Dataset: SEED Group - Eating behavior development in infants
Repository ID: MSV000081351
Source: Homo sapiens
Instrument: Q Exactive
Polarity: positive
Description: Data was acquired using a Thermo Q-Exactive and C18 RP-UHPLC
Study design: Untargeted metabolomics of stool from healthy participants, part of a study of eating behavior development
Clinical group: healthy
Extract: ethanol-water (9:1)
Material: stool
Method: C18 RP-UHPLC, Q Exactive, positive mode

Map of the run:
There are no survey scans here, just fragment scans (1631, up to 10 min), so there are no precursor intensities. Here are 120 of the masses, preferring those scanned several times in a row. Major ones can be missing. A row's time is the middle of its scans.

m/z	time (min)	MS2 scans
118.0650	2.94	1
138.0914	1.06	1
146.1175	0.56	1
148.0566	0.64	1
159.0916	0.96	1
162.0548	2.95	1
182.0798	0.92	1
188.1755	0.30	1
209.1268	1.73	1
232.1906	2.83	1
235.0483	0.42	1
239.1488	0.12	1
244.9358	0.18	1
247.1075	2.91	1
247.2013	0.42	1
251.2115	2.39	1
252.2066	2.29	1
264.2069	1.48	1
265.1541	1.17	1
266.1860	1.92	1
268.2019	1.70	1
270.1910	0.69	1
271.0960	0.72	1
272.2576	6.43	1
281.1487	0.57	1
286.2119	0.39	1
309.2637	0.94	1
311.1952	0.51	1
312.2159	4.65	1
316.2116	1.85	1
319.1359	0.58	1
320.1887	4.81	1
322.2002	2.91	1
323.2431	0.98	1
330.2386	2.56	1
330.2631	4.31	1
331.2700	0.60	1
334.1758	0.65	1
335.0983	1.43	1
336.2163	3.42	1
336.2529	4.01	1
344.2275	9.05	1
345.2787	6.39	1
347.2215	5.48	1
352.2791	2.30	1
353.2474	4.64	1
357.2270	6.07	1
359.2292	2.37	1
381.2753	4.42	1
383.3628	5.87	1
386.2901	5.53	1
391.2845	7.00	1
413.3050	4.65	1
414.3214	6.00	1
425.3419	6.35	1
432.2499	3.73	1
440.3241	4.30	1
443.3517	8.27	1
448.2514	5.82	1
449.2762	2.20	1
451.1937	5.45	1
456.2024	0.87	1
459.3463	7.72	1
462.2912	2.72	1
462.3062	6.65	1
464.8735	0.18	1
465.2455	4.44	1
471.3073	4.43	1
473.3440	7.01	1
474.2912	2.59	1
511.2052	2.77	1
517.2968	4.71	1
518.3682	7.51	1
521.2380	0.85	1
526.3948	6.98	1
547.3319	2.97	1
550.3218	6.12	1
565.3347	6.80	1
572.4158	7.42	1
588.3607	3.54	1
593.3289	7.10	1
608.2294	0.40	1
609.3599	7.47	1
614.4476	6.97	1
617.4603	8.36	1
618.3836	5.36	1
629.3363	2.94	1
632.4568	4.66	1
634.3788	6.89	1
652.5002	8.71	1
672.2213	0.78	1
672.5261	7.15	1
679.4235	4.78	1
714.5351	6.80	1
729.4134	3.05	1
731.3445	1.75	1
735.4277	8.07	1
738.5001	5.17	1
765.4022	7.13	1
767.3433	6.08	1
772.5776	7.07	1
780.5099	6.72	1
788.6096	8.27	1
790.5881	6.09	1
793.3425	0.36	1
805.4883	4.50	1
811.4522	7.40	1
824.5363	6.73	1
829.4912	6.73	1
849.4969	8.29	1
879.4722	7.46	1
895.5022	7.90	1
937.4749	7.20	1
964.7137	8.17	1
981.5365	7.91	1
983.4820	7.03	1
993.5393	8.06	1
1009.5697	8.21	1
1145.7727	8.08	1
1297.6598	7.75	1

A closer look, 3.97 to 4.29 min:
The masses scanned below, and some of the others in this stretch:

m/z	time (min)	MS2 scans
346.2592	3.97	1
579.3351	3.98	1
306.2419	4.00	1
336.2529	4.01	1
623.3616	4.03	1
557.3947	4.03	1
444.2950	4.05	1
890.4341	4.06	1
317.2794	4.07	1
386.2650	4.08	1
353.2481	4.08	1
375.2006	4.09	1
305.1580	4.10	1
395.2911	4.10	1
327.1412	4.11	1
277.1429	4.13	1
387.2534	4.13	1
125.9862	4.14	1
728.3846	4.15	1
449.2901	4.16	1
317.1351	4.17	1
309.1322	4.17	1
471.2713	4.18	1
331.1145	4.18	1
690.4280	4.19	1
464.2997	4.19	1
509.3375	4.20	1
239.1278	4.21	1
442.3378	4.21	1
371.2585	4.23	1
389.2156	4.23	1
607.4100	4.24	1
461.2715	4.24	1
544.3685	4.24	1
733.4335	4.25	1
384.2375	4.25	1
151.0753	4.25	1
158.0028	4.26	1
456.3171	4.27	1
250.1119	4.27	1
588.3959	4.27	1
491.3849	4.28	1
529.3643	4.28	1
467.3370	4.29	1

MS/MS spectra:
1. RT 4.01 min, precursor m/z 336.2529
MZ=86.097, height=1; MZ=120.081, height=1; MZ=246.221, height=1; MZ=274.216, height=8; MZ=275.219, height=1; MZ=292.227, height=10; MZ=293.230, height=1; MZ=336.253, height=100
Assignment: Composition C20H34NO3+; not identified further.
Peaks:
- m/z 336.253 C20H34NO3+ precursor
- m/z 292.227 C18H30NO2+ loss of C2H4O
- m/z 274.216 C18H28NO+ loss of C2H6O2
- m/z 246.221 C17H28N+ loss of C3H6O3
- m/z 120.081 C8H10N+
- m/z 86.097 C5H12N+

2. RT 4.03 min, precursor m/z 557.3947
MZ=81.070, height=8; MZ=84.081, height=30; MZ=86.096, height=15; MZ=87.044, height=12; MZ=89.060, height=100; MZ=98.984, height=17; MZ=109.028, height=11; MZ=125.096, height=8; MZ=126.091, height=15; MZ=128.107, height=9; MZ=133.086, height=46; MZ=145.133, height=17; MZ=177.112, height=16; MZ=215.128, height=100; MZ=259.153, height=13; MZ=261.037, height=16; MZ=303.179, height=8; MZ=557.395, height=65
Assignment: Small ions: 89.060 C4H9O2+, 87.044 C4H7O2+, 86.096 C5H12N+, 84.081 C5H10N+, 81.070 C6H9+.

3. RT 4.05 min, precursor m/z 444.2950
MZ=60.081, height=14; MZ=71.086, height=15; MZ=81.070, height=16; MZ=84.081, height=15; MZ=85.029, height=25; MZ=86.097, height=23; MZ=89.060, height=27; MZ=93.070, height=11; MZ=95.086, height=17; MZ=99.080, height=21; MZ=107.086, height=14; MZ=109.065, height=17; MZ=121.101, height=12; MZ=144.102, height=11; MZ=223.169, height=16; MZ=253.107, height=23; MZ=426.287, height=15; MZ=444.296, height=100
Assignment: Tentative composition C23H42NO7+.
Peaks:
- m/z 444.296 C23H42NO7+ precursor
- m/z 426.287 C23H40NO6+ loss of H2O
- m/z 223.169 C14H23O2+
- m/z 144.102 C7H14NO2+
- m/z 109.065 C7H9O+
- m/z 107.086 C8H11+
- m/z 99.080 C6H11O+
- m/z 95.086 C7H11+
- m/z 93.070 C7H9+
- m/z 89.060 C4H9O2+
- m/z 86.097 C5H12N+
- m/z 85.029 C4H5O2+
- m/z 84.081 C5H10N+
- m/z 81.070 C6H9+
- m/z 71.086 C5H11+
- m/z 60.081 C3H10N+

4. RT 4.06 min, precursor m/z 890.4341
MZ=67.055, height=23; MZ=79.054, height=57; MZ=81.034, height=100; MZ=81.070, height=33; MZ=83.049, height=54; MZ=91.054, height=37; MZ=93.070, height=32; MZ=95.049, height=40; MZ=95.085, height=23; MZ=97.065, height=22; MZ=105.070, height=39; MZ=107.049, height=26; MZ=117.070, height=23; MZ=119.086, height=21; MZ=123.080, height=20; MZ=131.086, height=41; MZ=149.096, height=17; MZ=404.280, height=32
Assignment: Small ions: 131.086 C10H11+, 119.086 C9H11+, 117.070 C9H9+, 105.070 C8H9+, 95.085 C7H11+, 93.070 C7H9+, 91.054 C7H7+, 83.049 C5H7O+, 81.070 C6H9+, 81.034 C5H5O+, 79.054 C6H7+, 67.055 C5H7+.

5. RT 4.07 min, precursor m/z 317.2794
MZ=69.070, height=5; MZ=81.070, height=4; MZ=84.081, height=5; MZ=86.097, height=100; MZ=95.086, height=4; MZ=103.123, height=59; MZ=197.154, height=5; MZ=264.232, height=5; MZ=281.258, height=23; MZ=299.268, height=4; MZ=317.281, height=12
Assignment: Ion C17H37N2O3+, likely [M+H]+ of C17H36N2O3; structure open.
Peaks:
- m/z 317.281 C17H37N2O3+ precursor
- m/z 281.258 C17H33N2O+ loss of 2 H2O
- m/z 264.232 C17H30NO+ loss of 2 H2O + NH3
- m/z 103.123 C5H15N2+
- m/z 95.086 C7H11+
- m/z 86.097 C5H12N+
- m/z 84.081 C5H10N+
- m/z 81.070 C6H9+
- m/z 69.070 C5H9+

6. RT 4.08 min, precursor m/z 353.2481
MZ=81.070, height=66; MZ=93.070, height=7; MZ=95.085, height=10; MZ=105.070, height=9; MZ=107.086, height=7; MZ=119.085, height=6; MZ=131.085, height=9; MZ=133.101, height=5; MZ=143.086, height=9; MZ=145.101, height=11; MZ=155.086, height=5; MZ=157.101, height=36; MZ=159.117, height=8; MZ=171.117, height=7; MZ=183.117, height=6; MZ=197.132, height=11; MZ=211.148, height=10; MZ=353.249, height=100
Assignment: Tentative composition C24H33O2+.
Peaks:
- m/z 353.249 C24H33O2+ precursor
- m/z 211.148 C16H19+ loss of C8H14O2
- m/z 197.132 C15H17+ loss of C9H16O2
- m/z 183.117 C14H15+ loss of C10H18O2
- m/z 171.117 C13H15+ loss of C11H18O2
- m/z 159.117 C12H15+ loss of C12H18O2
- m/z 157.101 C12H13+ loss of C12H20O2
- m/z 155.086 C12H11+ loss of C12H22O2
- m/z 145.101 C11H13+
- m/z 143.086 C11H11+
- m/z 131.085 C10H11+
- m/z 119.085 C9H11+
- m/z 107.086 C8H11+
- m/z 105.070 C8H9+
- m/z 95.085 C7H11+
- m/z 93.070 C7H9+
- m/z 81.070 C6H9+

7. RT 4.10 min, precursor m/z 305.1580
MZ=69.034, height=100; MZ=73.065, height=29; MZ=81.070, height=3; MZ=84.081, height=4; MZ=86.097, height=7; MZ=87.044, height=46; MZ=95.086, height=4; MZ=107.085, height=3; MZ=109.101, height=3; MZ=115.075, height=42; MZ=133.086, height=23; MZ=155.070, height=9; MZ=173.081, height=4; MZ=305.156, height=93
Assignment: Small ions: 155.070 C8H11O3+, 115.075 C6H11O2+, 87.044 C4H7O2+, 86.097 C5H12N+, 73.065 C4H9O+, 69.034 C4H5O+. Candidate ion formulas, none certain: C14H25O7+, score 0.33.

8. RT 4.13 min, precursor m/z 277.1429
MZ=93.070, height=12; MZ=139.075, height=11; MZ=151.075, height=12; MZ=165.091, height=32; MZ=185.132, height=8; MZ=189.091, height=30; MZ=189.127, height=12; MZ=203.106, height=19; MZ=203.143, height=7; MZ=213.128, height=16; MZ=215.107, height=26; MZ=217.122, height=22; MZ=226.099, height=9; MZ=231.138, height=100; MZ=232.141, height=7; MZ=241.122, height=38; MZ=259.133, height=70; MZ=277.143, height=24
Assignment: Ion C16H21O4+, likely [M+H]+ of C16H20O4; structure open.
Peaks:
- m/z 277.143 C16H21O4+ precursor
- m/z 259.133 C16H19O3+ loss of H2O
- m/z 241.122 C16H17O2+ loss of 2 H2O
- m/z 231.138 C15H19O2+ loss of CH2O2
- m/z 217.122 C14H17O2+ loss of C2H4O2
- m/z 215.107 C14H15O2+ loss of C2H6O2
- m/z 213.128 C15H17O+ loss of CH2O2 + H2O
- m/z 203.143 C14H19O+ loss of C2H2O3
- m/z 203.106 C13H15O2+ loss of C3H6O2
- m/z 189.127 C13H17O+ loss of C3H4O3
- m/z 189.091 C12H13O2+ loss of C4H8O2
- m/z 185.132 C14H17+ loss of C2H4O4
- m/z 165.091 C10H13O2+ loss of C6H8O2
- m/z 151.075 C9H11O2+ loss of C7H10O2
- m/z 139.075 C8H11O2+ loss of C8H10O2
- m/z 93.070 C7H9+ loss of C9H12O4
Ranked candidates:
- CC1=C(C)C(=O)C(CCC2(C)CCC(=O)O2)=C(C)C1=O as [M+H]+: 21%
- CC(=CCC1=C(C)C(=O)C(C)=C(C)C1=O)CCC(=O)O as [M+H]+: 16%
- Tocopheronic acid, CC1=C(C)C(=O)C(CCC(C)(O)CCC(=O)O)=C(C)C1=O as [M+H-H2O]+: 7%
- not listed: 56%

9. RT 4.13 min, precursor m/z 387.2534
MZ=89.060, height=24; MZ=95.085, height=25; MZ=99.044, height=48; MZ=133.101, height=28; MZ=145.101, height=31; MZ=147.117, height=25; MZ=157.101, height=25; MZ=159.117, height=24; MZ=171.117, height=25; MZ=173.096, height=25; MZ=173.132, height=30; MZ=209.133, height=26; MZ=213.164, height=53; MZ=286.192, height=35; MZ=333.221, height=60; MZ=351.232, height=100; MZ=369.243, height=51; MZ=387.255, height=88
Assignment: Precursor loses H2O to 369.243, 2 H2O to 351.232, 3 H2O to 333.221. Small ions: 173.132 C13H17+, 171.117 C13H15+, 159.117 C12H15+, 157.101 C12H13+, 147.117 C11H15+, 145.101 C11H13+, 95.085 C7H11+, 89.060 C4H9O2+.

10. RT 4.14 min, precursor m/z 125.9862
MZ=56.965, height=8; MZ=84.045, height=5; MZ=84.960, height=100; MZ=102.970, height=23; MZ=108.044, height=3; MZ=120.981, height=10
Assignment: Probably not a sample metabolite as such: calcium adduct ion, CaC3H4NO2+.

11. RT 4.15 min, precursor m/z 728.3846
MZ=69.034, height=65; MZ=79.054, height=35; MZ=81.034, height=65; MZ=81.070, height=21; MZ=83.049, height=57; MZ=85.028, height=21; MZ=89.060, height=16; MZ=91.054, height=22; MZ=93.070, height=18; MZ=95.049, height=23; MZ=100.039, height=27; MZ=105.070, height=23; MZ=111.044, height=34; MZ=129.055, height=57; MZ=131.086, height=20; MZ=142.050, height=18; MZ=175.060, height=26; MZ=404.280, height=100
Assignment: Tentative composition C36H58NO14+.
Peaks:
- m/z 404.280 C24H38NO4+
- m/z 175.060 C7H11O5+
- m/z 142.050 C6H8NO3+
- m/z 131.086 C10H11+
- m/z 129.055 C6H9O3+
- m/z 111.044 C6H7O2+
- m/z 105.070 C8H9+
- m/z 100.039 C4H6NO2+
- m/z 95.049 C6H7O+
- m/z 93.070 C7H9+
- m/z 91.054 C7H7+
- m/z 89.060 C4H9O2+
- m/z 85.028 C4H5O2+
- m/z 83.049 C5H7O+
- m/z 81.070 C6H9+
- m/z 81.034 C5H5O+
- m/z 79.054 C6H7+
- m/z 69.034 C4H5O+
Ranked candidates for C36H57NO14 [M+H]+:
- CON(C1CCC2(C)C(CCC3C2CCC2(C)C(C4=CC(=O)OC4)CCC32O)C1)C1OC(CO)C(OC2OC(CO)C(O)C(O)C2O)C(O)C1O: 6%
- CON(C1CCC2(C)C(CCC3C2CCC2(C)C(C4=CC(=O)OC4)CCC32O)C1)C1OC(COC2OC(CO)C(O)C(O)C2O)C(O)C(O)C1O: 4%
- not listed: 90%

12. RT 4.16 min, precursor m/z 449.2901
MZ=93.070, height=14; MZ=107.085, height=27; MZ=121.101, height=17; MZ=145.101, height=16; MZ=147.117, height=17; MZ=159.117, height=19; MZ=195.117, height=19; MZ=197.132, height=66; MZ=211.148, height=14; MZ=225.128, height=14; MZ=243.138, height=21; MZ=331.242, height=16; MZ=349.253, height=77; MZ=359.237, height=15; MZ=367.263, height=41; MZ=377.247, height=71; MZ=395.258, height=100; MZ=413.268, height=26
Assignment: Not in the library, but it fragments like 3a-7,12-diketo-cholanic-acid (CC(CCC(=O)O)C1CCC2C3C(=O)CC4CC(O)CCC4(C)C3CC(=O)C12C) offset by +44.0262 = +C2H4O. Ion C26H41O6+, neutral C26H40O6. The scaffold is a hypothesis.
Peaks:
- m/z 413.268 C26H37O4+ loss of 2 H2O
- m/z 395.258 C26H35O3+ loss of 3 H2O
- m/z 377.247 C26H33O2+
- m/z 367.263 C25H35O2+
- m/z 349.253 C25H33O+
- m/z 243.138 C16H19O2+
- m/z 225.128 C16H17O+
- m/z 211.148 C16H19+
- m/z 197.132 C15H17+
- m/z 195.117 C15H15+
- m/z 159.117 C12H15+
- m/z 147.117 C11H15+
- m/z 145.101 C11H13+
- m/z 107.085 C8H11+
- m/z 93.070 C7H9+

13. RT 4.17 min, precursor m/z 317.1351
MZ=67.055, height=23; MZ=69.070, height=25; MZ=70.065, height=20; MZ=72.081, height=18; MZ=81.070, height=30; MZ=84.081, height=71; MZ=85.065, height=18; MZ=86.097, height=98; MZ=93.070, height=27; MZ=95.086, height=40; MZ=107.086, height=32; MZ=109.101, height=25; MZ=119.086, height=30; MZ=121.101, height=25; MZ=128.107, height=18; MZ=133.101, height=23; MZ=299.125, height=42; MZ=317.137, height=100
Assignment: Precursor loses H2O to 299.125. Candidate ion formulas, none certain: C13H21N2O7+, score 0.81. If right, neutral C13H20N2O7, [M+H]+. Assuming C13H21N2O7+: assigned ions: 299.125 C13H19N2O6+, 128.107 C7H14NO+, 119.086 C9H11+, 109.101 C8H13+, 107.086 C8H11+, 95.086 C7H11+, 93.070 C7H9+, 86.097 C5H12N+, 85.065 C5H9O+, 84.081 C5H10N+, 81.070 C6H9+, 72.081 C4H10N+, 70.065 C4H8N+, 69.070 C5H9+, 67.055 C5H7+.

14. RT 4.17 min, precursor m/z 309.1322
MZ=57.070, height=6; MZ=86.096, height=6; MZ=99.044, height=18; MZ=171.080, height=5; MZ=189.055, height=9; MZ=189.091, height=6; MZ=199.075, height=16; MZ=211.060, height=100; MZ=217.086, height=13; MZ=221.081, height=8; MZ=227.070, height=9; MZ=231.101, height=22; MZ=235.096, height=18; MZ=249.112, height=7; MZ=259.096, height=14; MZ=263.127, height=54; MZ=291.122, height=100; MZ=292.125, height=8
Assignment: Tentative composition C16H21O6+.
Peaks:
- m/z 291.122 C16H19O5+ loss of H2O
- m/z 263.127 C15H19O4+ loss of CH2O2
- m/z 259.096 C15H15O4+
- m/z 249.112 C14H17O4+ loss of C2H4O2
- m/z 235.096 C13H15O4+ loss of C3H6O2
- m/z 231.101 C14H15O3+ loss of C2H6O3
- m/z 227.070 C14H11O3+
- m/z 221.081 C12H13O4+ loss of C4H8O2
- m/z 217.086 C13H13O3+ loss of C3H8O3
- m/z 211.060 C10H11O5+ loss of C6H10O
- m/z 199.075 C13H11O2+
- m/z 189.091 C12H13O2+ loss of C4H8O4
- m/z 189.055 C11H9O3+ loss of C5H12O3
- m/z 171.080 C12H11O+ loss of C4H10O5
- m/z 99.044 C5H7O2+
- m/z 57.070 C4H9+

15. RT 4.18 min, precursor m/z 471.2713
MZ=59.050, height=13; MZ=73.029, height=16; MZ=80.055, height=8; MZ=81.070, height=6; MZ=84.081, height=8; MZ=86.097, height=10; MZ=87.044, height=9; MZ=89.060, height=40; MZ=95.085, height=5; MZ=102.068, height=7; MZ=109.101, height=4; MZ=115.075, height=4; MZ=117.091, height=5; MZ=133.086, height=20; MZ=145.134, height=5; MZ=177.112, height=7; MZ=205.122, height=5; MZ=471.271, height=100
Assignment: Small ions: 145.134 C7H17N2O+, 109.101 C8H13+, 95.085 C7H11+, 89.060 C4H9O2+, 87.044 C4H7O2+, 86.097 C5H12N+, 84.081 C5H10N+, 81.070 C6H9+, 73.029 C3H5O2+, 59.050 C3H7O+.

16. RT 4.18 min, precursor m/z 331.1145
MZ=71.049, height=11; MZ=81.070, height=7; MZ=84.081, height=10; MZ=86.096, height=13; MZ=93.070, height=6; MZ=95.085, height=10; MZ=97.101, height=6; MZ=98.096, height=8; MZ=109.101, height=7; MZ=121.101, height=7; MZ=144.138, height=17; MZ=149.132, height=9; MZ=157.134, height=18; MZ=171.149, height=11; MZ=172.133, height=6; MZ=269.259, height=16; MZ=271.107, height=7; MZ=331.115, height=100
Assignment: Small ions: 157.134 C8H17N2O+, 149.132 C11H17+, 109.101 C8H13+, 98.096 C6H12N+, 97.101 C7H13+, 95.085 C7H11+, 93.070 C7H9+, 86.096 C5H12N+, 84.081 C5H10N+, 81.070 C6H9+, 71.049 C4H7O+.

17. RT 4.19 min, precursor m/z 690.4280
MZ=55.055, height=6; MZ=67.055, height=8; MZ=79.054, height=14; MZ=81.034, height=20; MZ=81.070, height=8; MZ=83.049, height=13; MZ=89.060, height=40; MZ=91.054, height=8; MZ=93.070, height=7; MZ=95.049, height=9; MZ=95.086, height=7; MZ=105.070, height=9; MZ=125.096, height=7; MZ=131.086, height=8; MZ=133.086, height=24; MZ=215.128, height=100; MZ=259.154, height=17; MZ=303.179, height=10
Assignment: Small ions: 131.086 C10H11+, 105.070 C8H9+, 95.086 C7H11+, 93.070 C7H9+, 91.054 C7H7+, 89.060 C4H9O2+, 83.049 C5H7O+, 81.070 C6H9+, 81.034 C5H5O+, 79.054 C6H7+, 67.055 C5H7+, 55.055 C4H7+. Candidate ion formulas, none certain: C31H64NO15+, score 0.11.

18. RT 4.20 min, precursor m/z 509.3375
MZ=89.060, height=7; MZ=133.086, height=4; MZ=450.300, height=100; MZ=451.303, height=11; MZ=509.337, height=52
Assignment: Small ions: 89.060 C4H9O2+. Candidate ion formulas, none certain: C31H45N2O4+, score 0.42.

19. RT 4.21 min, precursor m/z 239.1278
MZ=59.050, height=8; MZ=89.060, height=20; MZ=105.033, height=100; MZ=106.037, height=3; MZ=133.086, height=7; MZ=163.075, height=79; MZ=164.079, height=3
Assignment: Ion C13H19O4+, likely [M+H]+ of C13H18O4; structure open.
Peaks:
- m/z 163.075 C10H11O2+ loss of C3H8O2
- m/z 105.033 C7H5O+ loss of C6H14O3
- m/z 89.060 C4H9O2+ loss of C9H10O2
- m/z 59.050 C3H7O+ loss of C10H12O3
Ranked candidates for C13H18O4 [M+H]+:
- 2-[2-(2-methoxyethoxy)ethoxy]-1-phenylethanone, COCCOCCOCC(=O)c1ccccc1: 14%
- 1-(2-hydroxypropoxy)propan-2-yl benzoate, CC(O)COCC(C)OC(=O)c1ccccc1: 9%
- not listed: 77%

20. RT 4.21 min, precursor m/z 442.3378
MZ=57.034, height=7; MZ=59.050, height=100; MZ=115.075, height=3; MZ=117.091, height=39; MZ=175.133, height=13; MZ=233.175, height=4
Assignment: Likely PPG (7), CC(O)COC(C)COC(C)COC(C)COC(C)COC(C)COC(C)CO (C21H44O8, [M+NH4]+).
Peaks:
- m/z 175.133 C9H19O3+
- m/z 117.091 C6H13O2+
- m/z 59.050 C3H7O+
- m/z 57.034 C3H5O+
Ranked candidates for C21H44O8 [M+NH4]+:
- PPG (7), CC(O)COC(C)COC(C)COC(C)COC(C)COC(C)COC(C)CO: 86%
- CC(O)COCC(C)OCC(C)OCC(C)OCC(C)OCC(C)OCC(C)O: 3%
- not listed: 11%

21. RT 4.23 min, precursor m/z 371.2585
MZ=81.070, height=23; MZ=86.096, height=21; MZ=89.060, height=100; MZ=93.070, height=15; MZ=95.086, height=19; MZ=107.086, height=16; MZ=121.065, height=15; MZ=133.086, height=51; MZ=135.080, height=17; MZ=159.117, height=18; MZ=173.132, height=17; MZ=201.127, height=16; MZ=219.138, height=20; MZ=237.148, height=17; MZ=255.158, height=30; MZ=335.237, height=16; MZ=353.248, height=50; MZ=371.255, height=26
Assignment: Precursor loses H2O to 353.248, 2 H2O to 335.237. Small ions: 173.132 C13H17+, 159.117 C12H15+, 107.086 C8H11+, 95.086 C7H11+, 93.070 C7H9+, 89.060 C4H9O2+, 86.096 C5H12N+, 81.070 C6H9+.

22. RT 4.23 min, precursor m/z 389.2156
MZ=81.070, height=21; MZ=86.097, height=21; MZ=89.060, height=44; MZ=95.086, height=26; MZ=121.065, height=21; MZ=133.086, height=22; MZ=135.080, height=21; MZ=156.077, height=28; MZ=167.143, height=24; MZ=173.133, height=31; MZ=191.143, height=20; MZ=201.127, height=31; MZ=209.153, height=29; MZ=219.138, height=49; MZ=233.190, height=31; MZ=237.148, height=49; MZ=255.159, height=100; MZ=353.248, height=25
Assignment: Precursor loses C6H12O6 to 209.153. Small ions: 173.133 C13H17+, 95.086 C7H11+, 89.060 C4H9O2+, 86.097 C5H12N+, 81.070 C6H9+.

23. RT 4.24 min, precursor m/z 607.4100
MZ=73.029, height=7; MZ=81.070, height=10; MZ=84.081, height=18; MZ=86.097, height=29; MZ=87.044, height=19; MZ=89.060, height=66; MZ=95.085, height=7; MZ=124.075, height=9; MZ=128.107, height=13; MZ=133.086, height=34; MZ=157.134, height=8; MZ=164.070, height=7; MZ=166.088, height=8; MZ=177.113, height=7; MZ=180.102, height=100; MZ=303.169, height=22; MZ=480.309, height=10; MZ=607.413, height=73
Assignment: Small ions: 157.134 C8H17N2O+, 95.085 C7H11+, 89.060 C4H9O2+, 87.044 C4H7O2+, 86.097 C5H12N+, 84.081 C5H10N+, 81.070 C6H9+, 73.029 C3H5O2+.

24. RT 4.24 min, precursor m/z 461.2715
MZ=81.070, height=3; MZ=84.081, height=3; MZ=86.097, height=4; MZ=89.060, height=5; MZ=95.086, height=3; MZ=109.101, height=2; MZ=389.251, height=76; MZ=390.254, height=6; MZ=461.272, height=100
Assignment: Ion C21H42NaO9+, likely [M+Na]+ of C21H42O9; structure open. A better scan would help confirm this.
Peaks:
- m/z 461.272 C21H42NaO9+ precursor
- m/z 389.251 C18H38NaO7+ loss of C3H4O2
- m/z 89.060 C4H9O2+
Ranked candidates for C21H42O9 [M+Na]+:
- CCCCCCOCCOCCOCCOCCOCCOCCOCCC(=O)O: 35%
- CC(O)COC(C)COC(C)COC(C)COC(C)COC(C)COCCC(=O)O: 15%
- not listed: 50%

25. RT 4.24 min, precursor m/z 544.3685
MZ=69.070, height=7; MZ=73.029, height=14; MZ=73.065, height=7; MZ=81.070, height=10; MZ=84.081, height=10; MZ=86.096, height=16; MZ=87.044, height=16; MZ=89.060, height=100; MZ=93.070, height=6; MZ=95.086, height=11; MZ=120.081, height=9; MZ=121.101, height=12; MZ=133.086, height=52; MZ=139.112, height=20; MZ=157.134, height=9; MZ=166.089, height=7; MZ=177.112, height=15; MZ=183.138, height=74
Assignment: Ion C25H54NO11+, likely [M+NH4]+ of C25H50O11; structure open.
Peaks:
- m/z 183.138 C11H19O2+
- m/z 177.112 C8H17O4+
- m/z 139.112 C9H15O+
- m/z 95.086 C7H11+
- m/z 93.070 C7H9+
- m/z 89.060 C4H9O2+
- m/z 87.044 C4H7O2+
- m/z 81.070 C6H9+
- m/z 73.065 C4H9O+
- m/z 73.029 C3H5O2+
- m/z 69.070 C5H9+

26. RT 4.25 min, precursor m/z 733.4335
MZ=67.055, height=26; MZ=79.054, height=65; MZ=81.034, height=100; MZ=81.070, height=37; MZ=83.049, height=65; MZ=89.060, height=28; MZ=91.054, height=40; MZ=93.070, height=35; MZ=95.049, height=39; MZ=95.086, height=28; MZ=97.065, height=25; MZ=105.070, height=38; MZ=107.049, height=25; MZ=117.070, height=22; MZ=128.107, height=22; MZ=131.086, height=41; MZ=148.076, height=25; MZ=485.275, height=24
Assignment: Small ions: 131.086 C10H11+, 117.070 C9H9+, 105.070 C8H9+, 95.086 C7H11+, 93.070 C7H9+, 91.054 C7H7+, 89.060 C4H9O2+, 83.049 C5H7O+, 81.070 C6H9+, 81.034 C5H5O+, 79.054 C6H7+, 67.055 C5H7+.

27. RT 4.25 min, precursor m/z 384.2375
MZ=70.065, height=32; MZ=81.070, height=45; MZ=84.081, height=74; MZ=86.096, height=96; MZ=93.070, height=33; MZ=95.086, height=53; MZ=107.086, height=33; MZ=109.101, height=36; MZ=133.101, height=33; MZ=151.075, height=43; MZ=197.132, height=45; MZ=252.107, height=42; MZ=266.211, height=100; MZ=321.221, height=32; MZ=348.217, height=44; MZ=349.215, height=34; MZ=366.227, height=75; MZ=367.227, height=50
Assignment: Tentative composition C20H34NO6+.
Peaks:
- m/z 366.227 C20H32NO5+ loss of H2O
- m/z 348.217 C20H30NO4+ loss of 2 H2O
- m/z 266.211 C16H28NO2+ loss of C4H6O4
- m/z 197.132 C15H17+
- m/z 151.075 C9H11O2+
- m/z 109.101 C8H13+
- m/z 107.086 C8H11+
- m/z 95.086 C7H11+
- m/z 93.070 C7H9+
- m/z 86.096 C5H12N+
- m/z 84.081 C5H10N+
- m/z 81.070 C6H9+
- m/z 70.065 C4H8N+

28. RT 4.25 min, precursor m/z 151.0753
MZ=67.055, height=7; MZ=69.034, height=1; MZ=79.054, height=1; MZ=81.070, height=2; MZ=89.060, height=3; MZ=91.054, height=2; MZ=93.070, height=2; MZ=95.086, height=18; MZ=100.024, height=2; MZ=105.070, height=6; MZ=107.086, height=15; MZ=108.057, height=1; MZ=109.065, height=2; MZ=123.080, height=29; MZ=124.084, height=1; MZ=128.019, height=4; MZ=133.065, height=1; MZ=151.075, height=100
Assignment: Composition C9H11O2+; not identified further.
Peaks:
- m/z 151.075 C9H11O2+ precursor
- m/z 123.080 C8H11O+ loss of CO
- m/z 109.065 C7H9O+ loss of C2H2O
- m/z 107.086 C8H11+ loss of CO2
- m/z 105.070 C8H9+ loss of CH2O2
- m/z 95.086 C7H11+ loss of C2O2
- m/z 93.070 C7H9+ loss of C2H2O2
- m/z 91.054 C7H7+ loss of C2H4O2
- m/z 81.070 C6H9+ loss of C3H2O2
- m/z 79.054 C6H7+ loss of C3H4O2
- m/z 69.034 C4H5O+ loss of C5H6O
- m/z 67.055 C5H7+ loss of C4H4O2

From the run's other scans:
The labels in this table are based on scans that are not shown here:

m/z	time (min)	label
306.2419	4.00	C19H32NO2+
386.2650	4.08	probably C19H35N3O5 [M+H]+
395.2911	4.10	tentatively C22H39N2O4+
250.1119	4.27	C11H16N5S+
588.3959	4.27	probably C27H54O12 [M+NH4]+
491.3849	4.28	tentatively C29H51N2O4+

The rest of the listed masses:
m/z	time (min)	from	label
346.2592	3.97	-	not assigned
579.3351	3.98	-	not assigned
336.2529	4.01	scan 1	C20H34NO3+
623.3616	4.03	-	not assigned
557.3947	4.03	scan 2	not assigned
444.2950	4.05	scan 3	tentatively C23H42NO7+
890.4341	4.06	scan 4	not assigned
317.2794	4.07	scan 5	probably C17H36N2O3 [M+H]+
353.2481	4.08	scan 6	tentatively C24H33O2+
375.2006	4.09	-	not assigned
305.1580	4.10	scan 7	not assigned
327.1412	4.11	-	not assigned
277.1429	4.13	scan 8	probably C16H20O4 [M+H]+
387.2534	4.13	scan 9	not assigned
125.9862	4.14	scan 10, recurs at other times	probably a calcium adduct ion (perhaps background, or a peak's tail)
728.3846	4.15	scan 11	tentatively C36H58NO14+
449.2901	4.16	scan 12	C26H41O6+
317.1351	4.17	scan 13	not assigned
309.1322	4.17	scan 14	tentatively C16H21O6+
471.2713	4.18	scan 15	not assigned
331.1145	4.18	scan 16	not assigned
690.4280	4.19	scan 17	not assigned
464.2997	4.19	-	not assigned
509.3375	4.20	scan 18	not assigned
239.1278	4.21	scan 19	probably C13H18O4 [M+H]+
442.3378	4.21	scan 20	likely PPG (7), C21H44O8 [M+NH4]+, usually a lab contaminant
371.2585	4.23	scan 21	not assigned
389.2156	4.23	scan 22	not assigned
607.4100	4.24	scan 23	not assigned
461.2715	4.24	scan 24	probably C21H42O9 [M+Na]+
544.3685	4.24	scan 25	probably C25H50O11 [M+NH4]+
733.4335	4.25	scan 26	not assigned
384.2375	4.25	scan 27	tentatively C20H34NO6+
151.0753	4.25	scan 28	C9H11O2+
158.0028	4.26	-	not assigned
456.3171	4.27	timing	probably [M+NH4]+ of the molecule that gives 461.2715 (C21H42O9)
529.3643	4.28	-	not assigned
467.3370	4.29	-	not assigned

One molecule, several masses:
- At 4.24 min, 2 masses probably come from one molecule, C21H42O9: 461.2715 [M+Na]+ and 456.3171 [M+NH4]+.